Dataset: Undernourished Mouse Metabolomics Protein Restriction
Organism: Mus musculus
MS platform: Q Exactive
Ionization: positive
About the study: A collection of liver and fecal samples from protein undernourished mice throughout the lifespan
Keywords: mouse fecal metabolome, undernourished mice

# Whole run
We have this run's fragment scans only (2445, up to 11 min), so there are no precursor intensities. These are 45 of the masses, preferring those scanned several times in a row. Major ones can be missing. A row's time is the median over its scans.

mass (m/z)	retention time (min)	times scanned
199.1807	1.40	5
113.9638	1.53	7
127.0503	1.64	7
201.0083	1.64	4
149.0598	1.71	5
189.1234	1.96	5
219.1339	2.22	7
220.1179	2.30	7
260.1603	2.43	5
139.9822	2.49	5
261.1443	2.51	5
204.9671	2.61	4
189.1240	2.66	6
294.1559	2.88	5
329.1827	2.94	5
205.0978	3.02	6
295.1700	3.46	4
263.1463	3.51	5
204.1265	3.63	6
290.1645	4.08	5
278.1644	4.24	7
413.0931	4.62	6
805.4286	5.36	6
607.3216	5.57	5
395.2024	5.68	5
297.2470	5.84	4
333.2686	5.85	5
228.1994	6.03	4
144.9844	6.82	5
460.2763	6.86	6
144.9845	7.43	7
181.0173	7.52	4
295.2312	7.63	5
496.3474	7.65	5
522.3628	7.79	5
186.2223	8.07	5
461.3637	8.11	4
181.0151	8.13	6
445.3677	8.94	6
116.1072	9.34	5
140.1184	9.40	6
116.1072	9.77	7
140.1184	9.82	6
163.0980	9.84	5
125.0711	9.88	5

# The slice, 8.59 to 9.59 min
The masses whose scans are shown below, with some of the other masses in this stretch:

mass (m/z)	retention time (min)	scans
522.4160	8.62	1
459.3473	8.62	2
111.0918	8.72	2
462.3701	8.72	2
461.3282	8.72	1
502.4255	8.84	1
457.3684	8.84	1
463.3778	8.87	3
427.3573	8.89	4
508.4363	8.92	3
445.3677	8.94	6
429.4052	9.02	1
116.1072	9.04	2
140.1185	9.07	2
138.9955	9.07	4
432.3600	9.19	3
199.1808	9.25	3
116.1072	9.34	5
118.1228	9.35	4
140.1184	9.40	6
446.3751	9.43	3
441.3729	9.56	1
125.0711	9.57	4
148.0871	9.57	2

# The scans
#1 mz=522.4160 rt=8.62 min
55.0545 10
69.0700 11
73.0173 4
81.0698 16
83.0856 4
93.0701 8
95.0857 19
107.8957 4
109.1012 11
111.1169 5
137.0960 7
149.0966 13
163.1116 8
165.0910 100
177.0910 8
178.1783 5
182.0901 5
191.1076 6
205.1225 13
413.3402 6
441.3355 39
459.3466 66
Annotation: Ion C31H56NO5+, likely [M+NH4]+ of C31H52O5; structure open. Estimated probability 0.95. Class: Prenol lipids.
Peak formulas, by exact mass:
- 459.3466 C29H47O4+
- 441.3355 C29H45O3+
- 413.3402 C28H45O2+
- 205.1225 C13H17O2+
- 191.1076 C12H15O2+
- 177.0910 C11H13O2+
- 165.0910 C10H13O2+
- 163.1116 C11H15O+
- 149.0966 C10H13O+
- 137.0960 C9H13O+
- 111.1169 C8H15+
- 109.1012 C8H13+
- 95.0857 C7H11+
- 93.0701 C7H9+
- 83.0856 C6H11+
- 81.0698 C6H9+
- 69.0700 C5H9+
- 55.0545 C4H7+

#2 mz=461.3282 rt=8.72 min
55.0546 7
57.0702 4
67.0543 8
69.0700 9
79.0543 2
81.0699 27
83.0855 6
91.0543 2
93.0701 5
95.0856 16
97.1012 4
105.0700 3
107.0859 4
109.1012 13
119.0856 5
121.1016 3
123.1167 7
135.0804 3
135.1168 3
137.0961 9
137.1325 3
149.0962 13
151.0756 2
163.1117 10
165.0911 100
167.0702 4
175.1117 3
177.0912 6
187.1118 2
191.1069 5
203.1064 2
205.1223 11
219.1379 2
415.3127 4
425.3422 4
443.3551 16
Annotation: Composition C28H45O5+; not identified further. Estimated probability 0.99.
Peak formulas, by exact mass:
- 205.1223 C13H17O2+
- 191.1069 C12H15O2+
- 177.0912 C11H13O2+
- 167.0702 C9H11O3+
- 165.0911 C10H13O2+
- 163.1117 C11H15O+
- 149.0962 C10H13O+
- 137.0961 C9H13O+
- 123.1167 C9H15+
- 119.0856 C9H11+
- 109.1012 C8H13+
- 95.0856 C7H11+
- 93.0701 C7H9+
- 83.0855 C6H11+
- 81.0699 C6H9+
- 69.0700 C5H9+
- 67.0543 C5H7+
- 55.0546 C4H7+
Structure candidates for C28H44O5 [M+H]+, most likely first:
- Cc1c(C)c2c(c(C)c1OC(=O)CCC(=O)O)CCC(C)(CCCC(C)CCCC(C)C)O2 (10%)
- Cc1c(C)c2c(c(C)c1O)CCC(C)(CCCC(C)CCCC(C)CCCC(=O)C(=O)O)O2 (in silico) (4%)
- Cc1c(C)c(C(CC(=O)O)C(=O)O)c(C)c2c1OC(C)(CCCC(C)CCCC(C)C)CC2 (4%)
- not listed (82%)

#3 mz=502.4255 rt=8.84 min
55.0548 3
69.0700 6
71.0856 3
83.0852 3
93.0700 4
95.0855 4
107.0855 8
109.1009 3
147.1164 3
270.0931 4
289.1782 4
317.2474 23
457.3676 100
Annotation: Composition C32H56NO3+; not identified further. Estimated probability 0.92.
Peak formulas, by exact mass:
- 457.3676 C30H49O3+
- 317.2474 C21H33O2+
- 289.1782 C18H25O3+
- 107.0855 C8H11+
- 93.0700 C7H9+
- 69.0700 C5H9+

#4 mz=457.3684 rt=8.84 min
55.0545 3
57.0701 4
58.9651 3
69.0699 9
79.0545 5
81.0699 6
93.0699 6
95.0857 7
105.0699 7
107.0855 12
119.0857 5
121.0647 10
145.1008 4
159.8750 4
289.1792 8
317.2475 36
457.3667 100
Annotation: Composition C30H49O3+; not identified further. Estimated probability 1.00.
Peak formulas, by exact mass:
- 457.3667 precursor
- 317.2475 C21H33O2+
- 289.1792 C18H25O3+
- 145.1008 C11H13+
- 121.0647 C8H9O+
- 119.0857 C9H11+
- 107.0855 C8H11+
- 105.0699 C8H9+
- 95.0857 C7H11+
- 93.0699 C7H9+
- 81.0699 C6H9+
- 79.0545 C6H7+
- 69.0699 C5H9+
- 57.0701 C4H9+
- 55.0545 C4H7+

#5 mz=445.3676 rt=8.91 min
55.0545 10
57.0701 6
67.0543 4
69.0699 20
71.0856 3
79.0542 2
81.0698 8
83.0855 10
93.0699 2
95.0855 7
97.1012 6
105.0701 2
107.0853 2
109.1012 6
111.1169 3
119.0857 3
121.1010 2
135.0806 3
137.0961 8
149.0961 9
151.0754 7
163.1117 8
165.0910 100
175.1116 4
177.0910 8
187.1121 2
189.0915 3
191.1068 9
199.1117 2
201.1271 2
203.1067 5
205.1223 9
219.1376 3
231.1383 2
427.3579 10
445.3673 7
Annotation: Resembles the [M+H]+ spectrum of alpha-TOCHOPHERYL ACETATE (CC(=O)Oc1c(C)c(C)c2c(c1C)CCC(C)(CCCC(C)CCCC(C)CCCC(C)C)O2, m/z 473.3989); the precursor differs by -C2H4. Ion C29H49O3+, neutral C29H48O3. The formula is firmer than the structure.
Peak formulas, by exact mass:
- 445.3673 precursor
- 165.0910 C10H13O2+
- 149.0961 C10H13O+
- 137.0961 C9H13O+
- 135.0806 C9H11O+
- 121.1010 C9H13+
- 119.0857 C9H11+
- 109.1012 C8H13+
- 107.0853 C8H11+
- 105.0701 C8H9+
- 97.1012 C7H13+
- 95.0855 C7H11+
- 93.0699 C7H9+
- 83.0855 C6H11+
- 81.0698 C6H9+
- 79.0542 C6H7+
- 71.0856 C5H11+
- 69.0699 C5H9+
- 67.0543 C5H7+
- 57.0701 C4H9+
- 55.0545 C4H7+

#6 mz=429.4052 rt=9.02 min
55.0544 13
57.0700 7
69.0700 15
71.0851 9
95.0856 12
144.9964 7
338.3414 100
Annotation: Composition C25H53N2O3+; not identified further. Estimated probability 0.97.
Peak formulas, by exact mass:
- 338.3414 C22H44NO+
- 95.0856 C7H11+
- 71.0851 C5H11+
- 69.0700 C5H9+
- 57.0700 C4H9+
- 55.0544 C4H7+

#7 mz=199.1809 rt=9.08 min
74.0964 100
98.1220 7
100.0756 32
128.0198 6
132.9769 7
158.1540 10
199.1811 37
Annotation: Ion C11H23N2O+, likely [M+H]+ of C11H22N2O; structure open. Estimated probability 0.83.
Peak formulas, by exact mass:
- 199.1811 precursor
- 158.1540 C9H20NO+
- 100.0756 C5H10NO+
- 74.0964 C4H12N+
Structure candidates for C11H22N2O [M+H]+, most likely first:
- 3-cyclohexyl-1,1-diethylurea, CCN(CC)C(=O)NC1CCCCC1 (36%)
- not listed (64%)

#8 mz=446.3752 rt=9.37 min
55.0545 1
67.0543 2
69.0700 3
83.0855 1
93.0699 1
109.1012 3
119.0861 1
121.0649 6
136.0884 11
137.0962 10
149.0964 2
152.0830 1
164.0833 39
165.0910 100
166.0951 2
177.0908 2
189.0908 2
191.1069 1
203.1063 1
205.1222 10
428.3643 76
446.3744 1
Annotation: C27H48N3O2+ fits the precursor's mass; [M+H]+ of C27H47N3O2. Structure not assigned.
Peak formulas, by exact mass:
- 446.3744 precursor
- 428.3643 C27H46N3O+
- 205.1222 C13H17O2+
- 165.0910 C10H13O2+
- 137.0962 C9H13O+
- 121.0649 C8H9O+

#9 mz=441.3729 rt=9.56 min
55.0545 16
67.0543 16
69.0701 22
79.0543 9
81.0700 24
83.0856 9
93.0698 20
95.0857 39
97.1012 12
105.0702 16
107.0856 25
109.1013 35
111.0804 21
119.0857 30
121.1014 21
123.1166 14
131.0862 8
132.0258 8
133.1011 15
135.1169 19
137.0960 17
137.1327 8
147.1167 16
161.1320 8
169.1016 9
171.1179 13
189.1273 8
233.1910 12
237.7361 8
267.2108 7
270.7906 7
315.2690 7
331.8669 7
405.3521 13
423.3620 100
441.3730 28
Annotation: Composition C30H49O2+; not identified further. Estimated probability 1.00. Class: Steroids and steroid derivatives.
Peak formulas, by exact mass:
- 441.3730 precursor
- 423.3620 C30H47O+
- 405.3521 C30H45+
- 315.2690 C22H35O+
- 267.2108 C20H27+
- 233.1910 C16H25O+
- 189.1273 C13H17O+
- 171.1179 C13H15+
- 169.1016 C13H13+
- 161.1320 C12H17+
- 147.1167 C11H15+
- 137.1327 C10H17+
- 137.0960 C9H13O+
- 135.1169 C10H15+
- 133.1011 C10H13+
- 131.0862 C10H11+
- 123.1166 C9H15+
- 121.1014 C9H13+
- 119.0857 C9H11+
- 111.0804 C7H11O+
- 109.1013 C8H13+
- 107.0856 C8H11+
- 105.0702 C8H9+
- 97.1012 C7H13+
- 95.0857 C7H11+
- 93.0698 C7H9+
- 83.0856 C6H11+
- 81.0700 C6H9+
- 79.0543 C6H7+
- 69.0701 C5H9+
- 67.0543 C5H7+
- 55.0545 C4H7+

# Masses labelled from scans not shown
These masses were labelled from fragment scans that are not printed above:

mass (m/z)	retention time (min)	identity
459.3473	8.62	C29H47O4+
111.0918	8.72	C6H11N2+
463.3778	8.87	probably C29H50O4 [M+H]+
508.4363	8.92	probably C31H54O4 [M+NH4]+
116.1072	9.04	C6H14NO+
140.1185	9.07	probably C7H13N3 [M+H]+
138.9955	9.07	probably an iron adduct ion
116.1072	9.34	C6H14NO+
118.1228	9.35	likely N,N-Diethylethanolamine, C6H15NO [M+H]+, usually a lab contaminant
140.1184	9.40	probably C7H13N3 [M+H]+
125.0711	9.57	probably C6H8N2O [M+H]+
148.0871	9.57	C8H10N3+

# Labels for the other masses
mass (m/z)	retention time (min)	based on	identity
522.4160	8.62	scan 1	probably C31H52O5 [M+NH4]+
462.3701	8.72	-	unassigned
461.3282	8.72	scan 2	C28H45O5+
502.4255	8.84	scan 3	C32H56NO3+
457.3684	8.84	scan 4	C30H49O3+
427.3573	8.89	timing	probably [M+H-2H2O]+ of the molecule that gives 463.3778 (C29H50O4)
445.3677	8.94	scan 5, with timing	probably [M+H-H2O]+ of the molecule that gives 463.3778 (C29H50O4)
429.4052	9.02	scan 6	C25H53N2O3+
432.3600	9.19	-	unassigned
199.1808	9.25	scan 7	probably C11H22N2O [M+H]+
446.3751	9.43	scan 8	probably C27H47N3O2 [M+H]+
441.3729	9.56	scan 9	C30H49O2+

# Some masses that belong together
- At 8.87 min, 3 masses probably come from one molecule, C29H50O4: 463.3778 [M+H]+, 445.3677 [M+H-H2O]+ and 427.3573 [M+H-2H2O]+.